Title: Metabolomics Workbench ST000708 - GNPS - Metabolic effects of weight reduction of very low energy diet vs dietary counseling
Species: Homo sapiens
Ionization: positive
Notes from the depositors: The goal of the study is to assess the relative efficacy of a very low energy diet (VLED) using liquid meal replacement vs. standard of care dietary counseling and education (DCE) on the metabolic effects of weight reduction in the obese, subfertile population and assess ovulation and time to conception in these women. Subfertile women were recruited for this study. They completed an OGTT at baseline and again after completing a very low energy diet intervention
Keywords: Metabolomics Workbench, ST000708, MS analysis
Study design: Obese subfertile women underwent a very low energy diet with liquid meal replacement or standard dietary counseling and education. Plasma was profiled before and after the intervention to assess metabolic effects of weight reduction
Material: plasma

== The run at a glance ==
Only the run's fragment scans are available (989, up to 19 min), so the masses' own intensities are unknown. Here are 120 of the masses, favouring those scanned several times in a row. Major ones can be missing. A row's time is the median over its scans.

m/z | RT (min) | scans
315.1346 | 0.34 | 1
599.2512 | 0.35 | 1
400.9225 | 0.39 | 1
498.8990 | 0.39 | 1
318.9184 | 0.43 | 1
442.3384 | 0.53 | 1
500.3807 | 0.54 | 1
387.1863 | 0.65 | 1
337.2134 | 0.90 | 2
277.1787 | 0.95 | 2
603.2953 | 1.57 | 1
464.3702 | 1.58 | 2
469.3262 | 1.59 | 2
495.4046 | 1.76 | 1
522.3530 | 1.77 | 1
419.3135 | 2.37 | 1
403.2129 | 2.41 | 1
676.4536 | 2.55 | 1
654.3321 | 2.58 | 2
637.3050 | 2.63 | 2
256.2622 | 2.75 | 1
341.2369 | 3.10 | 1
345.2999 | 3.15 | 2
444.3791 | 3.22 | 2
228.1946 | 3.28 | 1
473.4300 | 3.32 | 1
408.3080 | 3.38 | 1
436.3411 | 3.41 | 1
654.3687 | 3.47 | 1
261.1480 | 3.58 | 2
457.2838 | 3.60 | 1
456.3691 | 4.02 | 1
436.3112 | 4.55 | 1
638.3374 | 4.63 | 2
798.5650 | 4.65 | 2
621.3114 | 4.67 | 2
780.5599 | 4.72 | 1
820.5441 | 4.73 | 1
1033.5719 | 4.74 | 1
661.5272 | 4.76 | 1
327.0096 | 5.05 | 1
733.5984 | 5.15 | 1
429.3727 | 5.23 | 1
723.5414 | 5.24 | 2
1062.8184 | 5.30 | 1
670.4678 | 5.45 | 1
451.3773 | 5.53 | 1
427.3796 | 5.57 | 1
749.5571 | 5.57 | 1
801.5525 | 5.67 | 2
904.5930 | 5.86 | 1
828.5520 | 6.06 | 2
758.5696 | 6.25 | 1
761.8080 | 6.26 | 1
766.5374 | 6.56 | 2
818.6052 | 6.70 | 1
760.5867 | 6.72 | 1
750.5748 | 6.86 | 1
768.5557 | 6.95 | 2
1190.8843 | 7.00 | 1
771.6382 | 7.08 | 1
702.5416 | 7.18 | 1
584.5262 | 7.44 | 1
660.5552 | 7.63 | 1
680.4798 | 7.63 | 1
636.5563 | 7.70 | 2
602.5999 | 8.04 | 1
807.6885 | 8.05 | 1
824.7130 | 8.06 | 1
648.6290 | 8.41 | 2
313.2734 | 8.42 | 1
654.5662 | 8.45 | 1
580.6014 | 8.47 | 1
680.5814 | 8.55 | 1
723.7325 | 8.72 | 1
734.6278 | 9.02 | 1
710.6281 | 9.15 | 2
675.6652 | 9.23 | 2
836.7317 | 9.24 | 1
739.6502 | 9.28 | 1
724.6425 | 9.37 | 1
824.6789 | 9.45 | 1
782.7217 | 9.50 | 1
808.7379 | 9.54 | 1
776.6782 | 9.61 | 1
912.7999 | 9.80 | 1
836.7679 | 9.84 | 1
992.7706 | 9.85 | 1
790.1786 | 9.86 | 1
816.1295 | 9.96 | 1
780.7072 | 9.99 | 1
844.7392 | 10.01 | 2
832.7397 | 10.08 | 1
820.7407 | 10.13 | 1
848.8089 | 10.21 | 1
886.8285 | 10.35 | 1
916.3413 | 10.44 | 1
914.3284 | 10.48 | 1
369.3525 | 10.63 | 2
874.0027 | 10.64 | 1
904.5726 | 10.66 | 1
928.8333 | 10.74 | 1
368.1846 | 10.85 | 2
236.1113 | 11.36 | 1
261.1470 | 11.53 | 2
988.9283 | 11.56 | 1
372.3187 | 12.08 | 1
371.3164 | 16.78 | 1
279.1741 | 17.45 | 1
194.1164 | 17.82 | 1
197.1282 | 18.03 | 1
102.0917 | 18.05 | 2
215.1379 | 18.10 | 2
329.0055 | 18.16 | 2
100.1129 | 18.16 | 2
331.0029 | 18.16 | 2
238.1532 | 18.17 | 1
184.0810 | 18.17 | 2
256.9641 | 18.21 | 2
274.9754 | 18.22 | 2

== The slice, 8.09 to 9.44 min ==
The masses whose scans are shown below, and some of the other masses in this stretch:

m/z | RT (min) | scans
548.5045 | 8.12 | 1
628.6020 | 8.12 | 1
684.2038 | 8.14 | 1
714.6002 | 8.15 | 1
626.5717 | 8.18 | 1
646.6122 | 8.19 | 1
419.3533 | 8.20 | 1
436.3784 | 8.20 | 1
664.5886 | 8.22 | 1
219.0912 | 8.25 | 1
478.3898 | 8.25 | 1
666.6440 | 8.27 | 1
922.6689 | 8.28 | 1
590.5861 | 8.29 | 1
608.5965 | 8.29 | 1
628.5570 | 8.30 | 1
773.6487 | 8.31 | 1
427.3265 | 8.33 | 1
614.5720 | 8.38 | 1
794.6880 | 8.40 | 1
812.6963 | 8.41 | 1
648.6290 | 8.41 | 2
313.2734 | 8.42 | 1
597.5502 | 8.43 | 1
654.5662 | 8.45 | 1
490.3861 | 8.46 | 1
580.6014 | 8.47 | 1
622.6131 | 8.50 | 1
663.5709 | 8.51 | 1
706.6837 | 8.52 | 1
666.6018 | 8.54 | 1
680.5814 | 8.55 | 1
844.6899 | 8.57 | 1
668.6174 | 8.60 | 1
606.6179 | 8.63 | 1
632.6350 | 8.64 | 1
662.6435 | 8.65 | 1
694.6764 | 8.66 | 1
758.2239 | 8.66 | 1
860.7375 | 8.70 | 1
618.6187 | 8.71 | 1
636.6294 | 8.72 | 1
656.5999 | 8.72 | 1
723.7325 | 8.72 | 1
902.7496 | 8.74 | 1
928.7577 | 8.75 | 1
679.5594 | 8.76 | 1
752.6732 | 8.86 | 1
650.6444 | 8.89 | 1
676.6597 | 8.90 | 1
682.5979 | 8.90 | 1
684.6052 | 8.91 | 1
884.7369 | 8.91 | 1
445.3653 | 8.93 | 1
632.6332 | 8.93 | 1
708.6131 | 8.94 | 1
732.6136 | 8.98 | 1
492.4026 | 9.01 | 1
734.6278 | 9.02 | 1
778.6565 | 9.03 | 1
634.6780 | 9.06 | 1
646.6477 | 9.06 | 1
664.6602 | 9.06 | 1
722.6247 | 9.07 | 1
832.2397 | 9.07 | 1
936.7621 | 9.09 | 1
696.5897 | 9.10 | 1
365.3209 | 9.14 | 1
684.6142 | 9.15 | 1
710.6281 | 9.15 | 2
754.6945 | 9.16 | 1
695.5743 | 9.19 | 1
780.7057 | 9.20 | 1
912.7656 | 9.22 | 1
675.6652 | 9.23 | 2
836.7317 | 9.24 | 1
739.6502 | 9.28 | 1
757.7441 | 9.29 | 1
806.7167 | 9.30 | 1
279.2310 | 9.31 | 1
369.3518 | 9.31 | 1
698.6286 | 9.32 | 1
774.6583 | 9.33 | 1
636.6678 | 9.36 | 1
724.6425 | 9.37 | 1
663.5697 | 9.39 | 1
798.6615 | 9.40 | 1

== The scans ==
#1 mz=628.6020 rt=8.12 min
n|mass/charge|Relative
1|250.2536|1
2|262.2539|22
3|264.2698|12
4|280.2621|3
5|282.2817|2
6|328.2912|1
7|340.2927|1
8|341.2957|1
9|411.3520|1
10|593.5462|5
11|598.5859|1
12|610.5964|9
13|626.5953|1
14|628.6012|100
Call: Ion formula C42H78NO2+; adduct and structure open. (p = 0.99).
Peak formulas, by exact mass: 250.2536 C17H32N+ | 262.2539 C18H32N+ | 264.2698 C18H34N+ | 280.2621 C18H34NO+ | 610.5964 C42H76NO+ (loss of H2O)

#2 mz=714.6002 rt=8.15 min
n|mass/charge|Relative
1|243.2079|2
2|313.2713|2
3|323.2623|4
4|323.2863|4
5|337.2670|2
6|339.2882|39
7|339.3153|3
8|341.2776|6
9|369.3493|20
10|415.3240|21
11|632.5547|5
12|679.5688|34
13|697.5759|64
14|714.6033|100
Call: Level 3: DG 18:1_24:5 | C45H76O5 | [M+NH4]+.
Peak formulas, by exact mass: 339.2882 C21H39O3+ | 369.3493 C27H45+ | 679.5688 C45H75O4+ (loss of H2O + NH3) | 697.5759 C45H77O5+ (loss of NH3) | 714.6033 precursor

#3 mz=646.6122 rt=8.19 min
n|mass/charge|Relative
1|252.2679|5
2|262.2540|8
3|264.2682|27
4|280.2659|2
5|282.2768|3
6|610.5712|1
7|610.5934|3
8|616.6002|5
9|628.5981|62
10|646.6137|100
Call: Fragments are those of a ceramide. Mass fits Cer 18:1;O2/24:2, C42H79NO3, as [M+H]+. Double-bond positions are not determined.
Peak formulas, by exact mass: 252.2679 C17H34N+ | 262.2540 C18H32N+ | 264.2682 C18H34N+ | 610.5934 C42H76NO+ (loss of 2 H2O) | 616.6002 C41H78NO2+ (loss of CH2O) | 646.6137 precursor

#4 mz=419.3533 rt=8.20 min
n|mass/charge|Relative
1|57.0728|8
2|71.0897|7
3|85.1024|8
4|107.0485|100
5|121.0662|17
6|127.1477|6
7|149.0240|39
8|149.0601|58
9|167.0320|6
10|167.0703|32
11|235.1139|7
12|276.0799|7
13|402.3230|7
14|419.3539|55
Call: Ion formula C27H47O3+; adduct and structure open. May be an in-source fragment. (p = 1.00).
Peak formulas, by exact mass: 107.0485 C7H7O+ | 127.1477 C9H19+ | 149.0601 C9H9O2+ | 167.0703 C9H11O3+ | 419.3539 precursor

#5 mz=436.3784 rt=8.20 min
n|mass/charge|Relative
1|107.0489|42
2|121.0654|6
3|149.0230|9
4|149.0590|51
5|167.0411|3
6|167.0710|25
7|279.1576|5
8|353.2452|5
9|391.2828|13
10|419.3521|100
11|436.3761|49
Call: Ion formula C27H50NO3+; adduct and structure open. This ion alone may not settle the call. (p = 0.94).
Peak formulas, by exact mass: 107.0489 C7H7O+ | 121.0654 C8H9O+ | 149.0590 C9H9O2+ | 167.0710 C9H11O3+ | 419.3521 C27H47O3+ (loss of NH3) | 436.3761 precursor

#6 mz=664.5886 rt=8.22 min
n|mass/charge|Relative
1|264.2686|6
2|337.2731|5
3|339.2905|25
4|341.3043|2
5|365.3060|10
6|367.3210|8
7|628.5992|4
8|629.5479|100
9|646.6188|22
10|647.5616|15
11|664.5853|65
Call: diacylglycerol; DG 38:3; C41H74O5; [M+NH4]+.
Peak formulas, by exact mass: 264.2686 C18H34N+ | 337.2731 C21H37O3+ | 339.2905 C21H39O3+ | 365.3060 C23H41O3+ | 367.3210 C23H43O3+ | 629.5479 C41H73O4+ (loss of H2O + NH3) | 647.5616 C41H75O5+ (loss of NH3) | 664.5853 precursor

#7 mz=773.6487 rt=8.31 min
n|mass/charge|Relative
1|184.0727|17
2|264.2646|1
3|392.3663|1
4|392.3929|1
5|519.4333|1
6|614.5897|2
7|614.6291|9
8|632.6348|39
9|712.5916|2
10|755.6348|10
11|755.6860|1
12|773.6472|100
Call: Ion formula C44H90N2O6P+; adduct and structure open. (p = 1.00). Likely class: Organic phosphoric acids and derivatives.
Peak formulas, by exact mass: 184.0727 C5H15NO4P+ | 614.5897 C41H76NO2+ | 632.6348 C42H82NO2+ | 773.6472 precursor

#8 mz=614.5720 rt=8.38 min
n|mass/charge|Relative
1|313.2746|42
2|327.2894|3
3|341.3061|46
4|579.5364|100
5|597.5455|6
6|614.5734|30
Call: diacylglycerol; DG 16:0_18:0; C37H72O5; [M+NH4]+.
Peak formulas, by exact mass: 313.2746 C19H37O3+ | 341.3061 C21H41O3+ | 579.5364 C37H71O4+ (loss of H2O + NH3) | 597.5455 C37H73O5+ (loss of NH3) | 614.5734 precursor

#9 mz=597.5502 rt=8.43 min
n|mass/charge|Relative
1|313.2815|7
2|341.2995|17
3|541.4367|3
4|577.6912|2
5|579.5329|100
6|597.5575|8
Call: Comes out with scan 8, and together they fit one molecule, C37H72O5, as [M+NH4]+ there and [M+H]+ here. Going by this scan only: Reads as inorganic or metal-containing ion. (p = 0.80)

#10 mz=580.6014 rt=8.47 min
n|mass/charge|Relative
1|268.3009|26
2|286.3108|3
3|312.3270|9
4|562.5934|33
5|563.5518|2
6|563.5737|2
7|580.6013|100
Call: Ion C38H78NO2+, likely [M+H]+ of C38H77NO2; structure open. (p = 0.99).
Peak formulas, by exact mass: 268.3009 C18H38N+ | 286.3108 C18H40NO+ | 312.3270 C20H42NO+ | 562.5934 C38H76NO+ (loss of H2O) | 563.5737 C38H75O2+ (loss of NH3) | 580.6013 precursor
Structure candidates for C38H77NO2 [M+H]+, most likely first: N-[(2S,3R)-3-hydroxyoctadecan-2-yl]icosanamide, CCCCCCCCCCCCCCCCCCCC(=O)NC(C)C(O)CCCCCCCCCCCCCCC: 29% | N-(1-hydroxyoctadecan-2-yl)icosanamide, CCCCCCCCCCCCCCCCCCCC(=O)NC(CO)CCCCCCCCCCCCCCCC: 10% | not listed: 61%

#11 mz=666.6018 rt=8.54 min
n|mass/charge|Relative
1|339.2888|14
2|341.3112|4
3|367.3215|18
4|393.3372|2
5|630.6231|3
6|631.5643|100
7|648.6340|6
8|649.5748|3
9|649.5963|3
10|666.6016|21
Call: Ion formula C41H80NO5+; adduct and structure open. (p = 1.00).
Peak formulas, by exact mass: 339.2888 C21H39O3+ | 367.3215 C23H43O3+ | 631.5643 C41H75O4+ (loss of H2O + NH3) | 666.6016 precursor

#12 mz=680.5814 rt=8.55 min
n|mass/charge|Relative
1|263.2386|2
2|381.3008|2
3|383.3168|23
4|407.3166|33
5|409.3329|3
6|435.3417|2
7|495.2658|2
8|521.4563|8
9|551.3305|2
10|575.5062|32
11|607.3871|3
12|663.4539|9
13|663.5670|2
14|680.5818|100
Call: Ion formula C41H78NO6+; adduct and structure open. (p = 0.97).
Peak formulas, by exact mass: 263.2386 C18H31O+ | 381.3008 C23H41O4+ | 383.3168 C23H43O4+ | 407.3166 C25H43O4+ | 409.3329 C25H45O4+ | 521.4563 C33H61O4+ | 680.5818 precursor

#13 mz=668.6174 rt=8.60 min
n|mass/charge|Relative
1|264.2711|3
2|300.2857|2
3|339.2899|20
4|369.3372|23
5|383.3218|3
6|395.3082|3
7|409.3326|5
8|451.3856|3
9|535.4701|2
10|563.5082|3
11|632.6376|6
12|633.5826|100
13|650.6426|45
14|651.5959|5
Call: The fragments point to diacylglycerol: DG 18:1_20:0, C41H78O5, [M+NH4]+.
Peak formulas, by exact mass: 339.2899 C21H39O3+ | 369.3372 C23H45O3+ | 633.5826 C41H77O4+ (loss of H2O + NH3) | 651.5959 C41H79O5+ (loss of NH3)

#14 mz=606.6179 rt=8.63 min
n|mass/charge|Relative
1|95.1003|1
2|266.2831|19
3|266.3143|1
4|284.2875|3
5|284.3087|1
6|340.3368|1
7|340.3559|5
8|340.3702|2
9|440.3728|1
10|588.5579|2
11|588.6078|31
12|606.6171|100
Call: Ion formula C40H80NO2+; adduct and structure open. (p = 1.00).
Peak formulas, by exact mass: 266.2831 C18H36N+ | 340.3559 C22H46NO+ | 588.6078 C40H78NO+ (loss of H2O) | 606.6171 precursor

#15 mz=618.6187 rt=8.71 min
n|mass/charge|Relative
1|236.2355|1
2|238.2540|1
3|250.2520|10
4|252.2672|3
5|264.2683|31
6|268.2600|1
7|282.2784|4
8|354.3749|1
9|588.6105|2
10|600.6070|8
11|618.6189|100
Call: Ion formula C41H80NO2+; adduct and structure open. (p = 1.00).
Peak formulas, by exact mass: 250.2520 C17H32N+ | 252.2672 C17H34N+ | 264.2683 C18H34N+ | 282.2784 C18H36NO+ | 588.6105 C40H78NO+ (loss of CH2O) | 600.6070 C41H78NO+ (loss of H2O) | 618.6189 precursor

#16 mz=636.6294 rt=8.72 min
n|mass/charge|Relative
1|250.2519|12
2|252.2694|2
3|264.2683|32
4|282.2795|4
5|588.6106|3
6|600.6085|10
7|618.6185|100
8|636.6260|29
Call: ceramide; Cer 41:1;O2; C41H81NO3; [M+H]+.
Peak formulas, by exact mass: 250.2519 C17H32N+ | 264.2683 C18H34N+ | 282.2795 C18H36NO+ | 600.6085 C41H78NO+ (loss of 2 H2O) | 618.6185 C41H80NO2+ (loss of H2O) | 636.6260 precursor

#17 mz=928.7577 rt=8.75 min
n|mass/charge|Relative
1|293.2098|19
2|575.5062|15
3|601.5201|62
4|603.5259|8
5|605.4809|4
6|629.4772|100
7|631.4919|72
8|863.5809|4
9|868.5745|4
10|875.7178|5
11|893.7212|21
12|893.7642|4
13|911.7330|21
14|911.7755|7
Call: Ion C57H102NO8+, likely [M+NH4]+ of C57H98O8; structure open. (p = 0.93).
Peak formulas, by exact mass: 293.2098 C18H29O3+ | 601.5201 C39H69O4+ | 605.4809 C37H65O6+ | 629.4772 C39H65O6+ | 631.4919 C39H67O6+ | 875.7178 C57H95O6+ (loss of 2 H2O + NH3) | 893.7212 C57H97O7+ (loss of H2O + NH3) | 911.7330 C57H99O8+ (loss of NH3)

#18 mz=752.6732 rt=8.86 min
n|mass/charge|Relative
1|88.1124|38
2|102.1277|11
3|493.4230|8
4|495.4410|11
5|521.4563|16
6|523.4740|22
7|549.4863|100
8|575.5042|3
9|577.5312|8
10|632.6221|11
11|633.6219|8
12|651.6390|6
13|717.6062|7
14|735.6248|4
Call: Ion formula probably C46H90NO6+. (p = 0.76).
Peak formulas, by exact mass: 493.4230 C31H57O4+ | 495.4410 C31H59O4+ | 521.4563 C33H61O4+ | 523.4740 C33H63O4+ | 549.4863 C35H65O4+

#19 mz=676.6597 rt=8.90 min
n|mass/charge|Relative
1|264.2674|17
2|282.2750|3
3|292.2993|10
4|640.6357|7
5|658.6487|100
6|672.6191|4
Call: Tentatively the lipid Cer 44:2;O2 (C44H85NO3, [M+H]+). (p = 0.99).
Peak formulas, by exact mass: 264.2674 C18H34N+ | 292.2993 C20H38N+ | 640.6357 C44H82NO+ (loss of 2 H2O) | 658.6487 C44H84NO2+ (loss of H2O)

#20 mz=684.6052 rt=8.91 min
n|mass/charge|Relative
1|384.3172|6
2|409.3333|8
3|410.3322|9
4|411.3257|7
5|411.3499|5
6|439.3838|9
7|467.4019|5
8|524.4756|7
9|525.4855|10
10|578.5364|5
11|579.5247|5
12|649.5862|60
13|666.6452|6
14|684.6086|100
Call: Ion formula C41H80NO6+; adduct and structure open. What was isolated is the M+2 isotope of that ion.

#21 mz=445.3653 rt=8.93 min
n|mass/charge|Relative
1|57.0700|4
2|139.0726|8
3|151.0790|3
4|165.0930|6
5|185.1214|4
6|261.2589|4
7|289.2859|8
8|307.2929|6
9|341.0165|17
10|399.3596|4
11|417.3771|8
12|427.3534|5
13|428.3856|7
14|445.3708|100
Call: Ion formula probably C29H49O3+. The call may need more than this one scan.

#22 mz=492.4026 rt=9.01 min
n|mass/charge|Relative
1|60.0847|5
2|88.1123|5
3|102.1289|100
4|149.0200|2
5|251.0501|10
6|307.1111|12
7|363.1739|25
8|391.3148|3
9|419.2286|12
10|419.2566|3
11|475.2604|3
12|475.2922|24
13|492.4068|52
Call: Fragments with one fitting formula: 102.1289 C6H16N+. Ranked ion formulas (unconfirmed): C30H54NO4+ 0.11.

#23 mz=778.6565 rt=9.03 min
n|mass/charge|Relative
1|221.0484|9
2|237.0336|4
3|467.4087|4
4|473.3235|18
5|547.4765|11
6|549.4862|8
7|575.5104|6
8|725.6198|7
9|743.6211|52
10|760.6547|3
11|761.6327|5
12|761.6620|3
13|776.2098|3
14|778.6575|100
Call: Ion formula probably C47H88NO7+.
Peak formulas, by exact mass: 467.4087 C29H55O4+ | 549.4862 C35H65O4+ | 743.6211 C47H83O6+ (loss of H2O + NH3) | 761.6327 C47H85O7+ (loss of NH3) | 778.6575 precursor

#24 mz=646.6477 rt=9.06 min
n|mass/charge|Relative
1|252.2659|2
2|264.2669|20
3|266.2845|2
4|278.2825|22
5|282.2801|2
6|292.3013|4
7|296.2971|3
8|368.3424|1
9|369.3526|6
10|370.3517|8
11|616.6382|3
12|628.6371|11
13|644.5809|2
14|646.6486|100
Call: Ion formula C43H84NO2+; adduct and structure open. (p = 0.99). Likely class: Sphingolipids.
Peak formulas, by exact mass: 264.2669 C18H34N+ | 266.2845 C18H36N+ | 278.2825 C19H36N+ | 282.2801 C18H36NO+ | 292.3013 C20H38N+ | 616.6382 C42H82NO+ (loss of CH2O) | 628.6371 C43H82NO+ (loss of H2O) | 646.6486 precursor

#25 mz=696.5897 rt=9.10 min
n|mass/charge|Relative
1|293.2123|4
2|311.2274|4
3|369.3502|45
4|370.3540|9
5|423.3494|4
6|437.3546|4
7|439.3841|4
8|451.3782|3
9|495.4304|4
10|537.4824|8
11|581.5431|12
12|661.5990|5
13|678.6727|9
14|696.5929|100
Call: Ion C45H78NO4+, likely [M+NH4]+ of C45H74O4; structure open. (p = 0.88). Likely class: Steroids and steroid derivatives.
Peak formulas, by exact mass: 293.2123 C18H29O3+ | 369.3502 C27H45+ | 451.3782 C28H51O4+ | 696.5929 precursor

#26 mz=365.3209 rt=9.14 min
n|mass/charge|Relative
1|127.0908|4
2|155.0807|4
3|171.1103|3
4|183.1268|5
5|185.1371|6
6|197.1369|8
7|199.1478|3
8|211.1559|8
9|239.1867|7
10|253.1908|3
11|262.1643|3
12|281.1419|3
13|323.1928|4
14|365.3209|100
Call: Ion formula probably C27H41+.

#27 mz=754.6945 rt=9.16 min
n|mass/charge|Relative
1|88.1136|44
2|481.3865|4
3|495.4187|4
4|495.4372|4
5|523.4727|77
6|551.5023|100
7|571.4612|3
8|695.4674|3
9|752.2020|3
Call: Formula only (level 4): ion C46H92NO6+; adduct uncertain.
Peak formulas, by exact mass: 523.4727 C33H63O4+ | 551.5023 C35H67O4+

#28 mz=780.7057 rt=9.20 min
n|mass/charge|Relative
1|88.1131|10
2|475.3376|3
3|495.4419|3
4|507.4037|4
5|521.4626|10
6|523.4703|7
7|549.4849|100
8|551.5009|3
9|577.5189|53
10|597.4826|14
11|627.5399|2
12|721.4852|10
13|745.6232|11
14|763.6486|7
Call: Ion C48H94NO6+, likely [M+NH4]+ of C48H90O6; structure open. (p = 0.94). Likely class: Glycerolipids.
Peak formulas, by exact mass: 523.4703 C33H63O4+ | 549.4849 C35H65O4+ | 577.5189 C37H69O4+

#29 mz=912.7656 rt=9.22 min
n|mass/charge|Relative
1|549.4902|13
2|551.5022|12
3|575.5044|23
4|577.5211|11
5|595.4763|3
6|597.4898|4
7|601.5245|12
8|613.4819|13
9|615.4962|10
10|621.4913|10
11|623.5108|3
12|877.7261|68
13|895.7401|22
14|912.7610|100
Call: Ion formula probably C57H102NO7+.
Peak formulas, by exact mass: 549.4902 C35H65O4+ | 551.5022 C35H67O4+ | 575.5044 C37H67O4+ | 577.5211 C37H69O4+ | 595.4763 C39H63O4+ | 597.4898 C39H65O4+ | 613.4819 C39H65O5+ | 615.4962 C39H67O5+ | 877.7261 C57H97O6+ (loss of H2O + NH3) | 895.7401 C57H99O7+ (loss of NH3) | 912.7610 precursor

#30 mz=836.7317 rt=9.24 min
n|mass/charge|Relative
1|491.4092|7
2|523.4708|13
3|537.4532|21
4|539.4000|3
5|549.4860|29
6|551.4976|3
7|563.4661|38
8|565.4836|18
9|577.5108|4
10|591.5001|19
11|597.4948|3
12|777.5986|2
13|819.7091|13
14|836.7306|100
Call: Ion C51H98NO7+, likely [M+NH4]+ of C51H94O7; structure open. (p = 0.96).
Peak formulas, by exact mass: 491.4092 C31H55O4+ | 523.4708 C33H63O4+ | 537.4532 C33H61O5+ | 549.4860 C35H65O4+ | 563.4661 C35H63O5+ | 565.4836 C35H65O5+ | 577.5108 C36H67NO4+• | 591.5001 C37H67O5+ | 819.7091 C51H95O7+ (loss of NH3) | 836.7306 precursor

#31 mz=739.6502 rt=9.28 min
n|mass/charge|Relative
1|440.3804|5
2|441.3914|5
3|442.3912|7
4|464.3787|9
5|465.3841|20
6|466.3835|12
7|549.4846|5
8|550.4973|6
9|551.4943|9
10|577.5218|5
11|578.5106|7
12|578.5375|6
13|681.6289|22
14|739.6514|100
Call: Ion formula probably C44H87N2O6+. This ion alone may not settle the call. (p = 0.54).
Peak formulas, by exact mass: 441.3914 C27H53O4+ | 442.3912 C26H52NO4+ | 465.3841 C28H51NO4+• | 577.5218 C37H69O4+ | 578.5106 C36H68NO4+ | 739.6514 precursor

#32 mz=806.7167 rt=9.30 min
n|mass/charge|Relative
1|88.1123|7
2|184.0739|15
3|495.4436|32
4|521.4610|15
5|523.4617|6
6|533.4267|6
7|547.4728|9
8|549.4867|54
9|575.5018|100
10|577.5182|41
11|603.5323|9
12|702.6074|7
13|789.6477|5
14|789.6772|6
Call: Ion C50H96NO6+, likely [M+NH4]+ of C50H92O6; structure open. (p = 0.95). Likely class: Glycerolipids.
Peak formulas, by exact mass: 495.4436 C31H59O4+ | 547.4728 C35H63O4+ | 549.4867 C35H65O4+ | 575.5018 C37H67O4+ | 577.5182 C37H69O4+ | 603.5323 C39H71O4+

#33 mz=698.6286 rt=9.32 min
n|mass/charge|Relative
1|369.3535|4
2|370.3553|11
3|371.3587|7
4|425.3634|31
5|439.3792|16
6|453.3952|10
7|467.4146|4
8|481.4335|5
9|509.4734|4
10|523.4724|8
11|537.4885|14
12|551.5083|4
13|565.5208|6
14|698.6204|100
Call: Level 3: TG 39:0 | C42H80O6 | [M+NH4]+.
Peak formulas, by exact mass: 369.3535 C27H45+ | 425.3634 C26H49O4+ | 439.3792 C27H51O4+ | 453.3952 C28H53O4+ | 523.4724 C33H63O4+ | 537.4885 C34H65O4+ | 565.5208 C36H69O4+

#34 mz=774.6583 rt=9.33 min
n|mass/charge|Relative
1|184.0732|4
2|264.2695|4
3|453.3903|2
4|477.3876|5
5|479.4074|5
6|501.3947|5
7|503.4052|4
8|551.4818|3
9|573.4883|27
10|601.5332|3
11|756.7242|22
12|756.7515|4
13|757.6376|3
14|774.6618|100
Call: [M+NH4]+ of TG 45:4, C48H84O6 (rule-based lipid annotation).
Peak formulas, by exact mass: 264.2695 C18H34N+ | 479.4074 C30H55O4+ | 501.3947 C32H53O4+ | 573.4883 C37H65O4+ | 757.6376 C48H85O6+ (loss of NH3) | 774.6618 precursor

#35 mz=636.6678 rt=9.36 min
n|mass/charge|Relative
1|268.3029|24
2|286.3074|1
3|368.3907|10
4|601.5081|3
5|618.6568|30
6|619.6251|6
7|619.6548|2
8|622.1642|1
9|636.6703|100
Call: Tentatively N-[(2S,3R)-3-hydroxyoctadecan-2-yl]tetracosanamide, CCCCCCCCCCCCCCCCCCCCCCCC(=O)NC(C)C(O)CCCCCCCCCCCCCCC or a related isomer (C42H85NO2, [M+H]+). (p = 0.52).
Peak formulas, by exact mass: 368.3907 C24H50NO+ | 618.6568 C42H84NO+ (loss of H2O) | 636.6703 precursor

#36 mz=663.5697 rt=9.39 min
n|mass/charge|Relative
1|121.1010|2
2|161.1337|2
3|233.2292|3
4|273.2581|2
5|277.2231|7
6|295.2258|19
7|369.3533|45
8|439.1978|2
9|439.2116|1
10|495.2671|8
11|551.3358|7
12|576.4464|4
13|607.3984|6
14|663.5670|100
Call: Ion C45H75O3+, likely [M+H]+ of C45H74O3; structure open. (p = 0.93).
Peak formulas, by exact mass: 121.1010 C9H13+ | 161.1337 C12H17+ | 273.2581 C20H33+ | 295.2258 C18H31O3+ | 369.3533 C27H45+ | 663.5670 precursor

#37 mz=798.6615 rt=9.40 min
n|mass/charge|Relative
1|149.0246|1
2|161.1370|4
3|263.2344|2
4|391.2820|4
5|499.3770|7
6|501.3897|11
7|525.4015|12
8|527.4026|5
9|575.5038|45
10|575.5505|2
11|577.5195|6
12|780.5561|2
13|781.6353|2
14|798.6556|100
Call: Ion formula probably C50H88NO6+. (p = 0.89).
Peak formulas, by exact mass: 391.2820 C24H39O4+ | 499.3770 C32H51O4+ | 525.4015 C30H55NO6+• | 575.5038 C37H67O4+ | 577.5195 C37H69O4+ | 798.6556 precursor

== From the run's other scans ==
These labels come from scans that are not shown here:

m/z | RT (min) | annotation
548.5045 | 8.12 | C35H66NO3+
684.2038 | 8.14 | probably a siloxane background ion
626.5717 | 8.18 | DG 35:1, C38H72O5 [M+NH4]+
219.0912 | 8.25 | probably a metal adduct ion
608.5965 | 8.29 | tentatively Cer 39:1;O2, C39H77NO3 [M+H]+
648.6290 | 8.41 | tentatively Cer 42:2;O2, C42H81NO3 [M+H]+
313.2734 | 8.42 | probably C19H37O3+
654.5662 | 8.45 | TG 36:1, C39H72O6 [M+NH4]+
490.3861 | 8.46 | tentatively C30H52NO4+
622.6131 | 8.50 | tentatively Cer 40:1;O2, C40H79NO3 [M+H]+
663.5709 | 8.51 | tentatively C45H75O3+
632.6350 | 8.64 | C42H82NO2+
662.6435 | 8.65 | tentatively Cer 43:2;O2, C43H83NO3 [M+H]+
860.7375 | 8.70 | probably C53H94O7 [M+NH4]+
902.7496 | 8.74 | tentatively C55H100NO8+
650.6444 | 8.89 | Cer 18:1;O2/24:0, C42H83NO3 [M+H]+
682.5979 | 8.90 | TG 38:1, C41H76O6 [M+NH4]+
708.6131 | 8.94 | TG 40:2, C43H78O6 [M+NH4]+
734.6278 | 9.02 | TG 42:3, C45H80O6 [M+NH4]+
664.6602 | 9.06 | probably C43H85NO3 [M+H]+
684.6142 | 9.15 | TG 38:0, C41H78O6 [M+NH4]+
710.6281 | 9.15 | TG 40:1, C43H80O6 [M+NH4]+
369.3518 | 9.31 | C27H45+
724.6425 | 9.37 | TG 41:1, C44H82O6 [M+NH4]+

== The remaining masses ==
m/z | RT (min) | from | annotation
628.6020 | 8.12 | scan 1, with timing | probably [M+H-H2O]+ of the molecule that gives 646.6122 (Cer 18:1;O2/24:2)
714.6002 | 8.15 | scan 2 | DG 18:1_24:5, C45H76O5 [M+NH4]+
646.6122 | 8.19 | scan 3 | Cer 18:1;O2/24:2, C42H79NO3 [M+H]+
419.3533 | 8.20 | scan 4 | C27H47O3+
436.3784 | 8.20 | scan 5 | probably C27H50NO3+
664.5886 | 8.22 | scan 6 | DG 38:3, C41H74O5 [M+NH4]+
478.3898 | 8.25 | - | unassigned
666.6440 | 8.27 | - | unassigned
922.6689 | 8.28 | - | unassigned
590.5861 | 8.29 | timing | probably [M+H-H2O]+ of the molecule that gives 608.5965 (tentatively Cer 39:1;O2)
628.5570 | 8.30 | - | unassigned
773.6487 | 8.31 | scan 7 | C44H90N2O6P+
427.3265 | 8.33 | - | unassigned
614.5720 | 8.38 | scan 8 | DG 16:0_18:0, C37H72O5 [M+NH4]+
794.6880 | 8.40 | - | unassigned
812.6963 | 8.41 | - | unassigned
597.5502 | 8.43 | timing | probably [M+H]+ of the molecule that gives 614.5720 (DG 16:0_18:0)
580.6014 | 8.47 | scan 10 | probably C38H77NO2 [M+H]+
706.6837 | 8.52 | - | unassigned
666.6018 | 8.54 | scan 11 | C41H80NO5+
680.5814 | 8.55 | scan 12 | C41H78NO6+
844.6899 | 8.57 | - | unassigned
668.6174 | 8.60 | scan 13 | DG 18:1_20:0, C41H78O5 [M+NH4]+
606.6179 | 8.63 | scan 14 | C40H80NO2+
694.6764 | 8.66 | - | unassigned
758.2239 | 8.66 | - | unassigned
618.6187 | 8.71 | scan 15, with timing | probably [M+H-H2O]+ of the molecule that gives 636.6294 (Cer 41:1;O2)
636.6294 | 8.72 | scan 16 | Cer 41:1;O2, C41H81NO3 [M+H]+
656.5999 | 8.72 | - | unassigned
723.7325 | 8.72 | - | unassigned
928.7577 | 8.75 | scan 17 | probably C57H98O8 [M+NH4]+
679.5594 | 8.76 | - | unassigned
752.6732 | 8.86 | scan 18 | tentatively C46H90NO6+
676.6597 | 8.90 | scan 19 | tentatively Cer 44:2;O2, C44H85NO3 [M+H]+
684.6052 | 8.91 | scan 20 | perhaps an isotope peak of C41H80NO6+
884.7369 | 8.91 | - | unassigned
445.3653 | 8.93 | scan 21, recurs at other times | tentatively C29H49O3+ (perhaps background, or a peak's tail)
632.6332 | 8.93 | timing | probably [M+H-H2O]+ of the molecule that gives 650.6444 (Cer 18:1;O2/24:0)
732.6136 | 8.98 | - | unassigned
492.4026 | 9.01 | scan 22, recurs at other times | unassigned (perhaps background, or a peak's tail)
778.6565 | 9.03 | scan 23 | tentatively C47H88NO7+
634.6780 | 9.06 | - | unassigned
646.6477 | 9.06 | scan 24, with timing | probably [M+H-H2O]+ of the molecule that gives 664.6602 (C43H85NO3)
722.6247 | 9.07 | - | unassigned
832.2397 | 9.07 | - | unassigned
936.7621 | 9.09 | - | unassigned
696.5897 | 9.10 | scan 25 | probably C45H74O4 [M+NH4]+
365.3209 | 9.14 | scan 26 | tentatively C27H41+
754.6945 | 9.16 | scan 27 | C46H92NO6+
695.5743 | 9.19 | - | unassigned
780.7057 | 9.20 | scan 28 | probably C48H90O6 [M+NH4]+
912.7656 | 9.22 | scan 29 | tentatively C57H102NO7+
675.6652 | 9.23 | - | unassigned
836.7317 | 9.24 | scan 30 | probably C51H94O7 [M+NH4]+
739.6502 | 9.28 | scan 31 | tentatively C44H87N2O6+
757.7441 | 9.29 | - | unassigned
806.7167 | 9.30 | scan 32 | probably C50H92O6 [M+NH4]+
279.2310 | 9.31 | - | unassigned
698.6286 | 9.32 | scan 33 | TG 39:0, C42H80O6 [M+NH4]+
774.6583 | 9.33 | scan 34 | TG 45:4, C48H84O6 [M+NH4]+
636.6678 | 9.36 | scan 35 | tentatively N-[(2S,3R)-3-hydroxyoctadecan-2-yl]tetracosanamide or an isomer, C42H85NO2 [M+H]+
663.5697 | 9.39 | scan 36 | probably C45H74O3 [M+H]+
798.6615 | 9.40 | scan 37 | tentatively C50H88NO6+

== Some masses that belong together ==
- At 8.19 min, 2 masses probably come from one molecule, Cer 18:1;O2/24:2 (C42H79NO3): 646.6122 [M+H]+ and 628.6020 [M+H-H2O]+.
- At 8.29 min, 2 masses probably come from one molecule, tentatively Cer 39:1;O2 (C39H77NO3): 608.5965 [M+H]+ and 590.5861 [M+H-H2O]+.
- At 8.38 min, 2 masses probably come from one molecule, DG 16:0_18:0 (C37H72O5): 614.5720 [M+NH4]+ and 597.5502 [M+H]+.
- At 8.72 min, 2 masses probably come from one molecule, Cer 41:1;O2 (C41H81NO3): 636.6294 [M+H]+ and 618.6187 [M+H-H2O]+.
- At 8.89 min, 2 masses probably come from one molecule, Cer 18:1;O2/24:0 (C42H83NO3): 650.6444 [M+H]+ and 632.6332 [M+H-H2O]+.
- At 9.06 min, 2 masses probably come from one molecule, C43H85NO3: 664.6602 [M+H]+ and 646.6477 [M+H-H2O]+.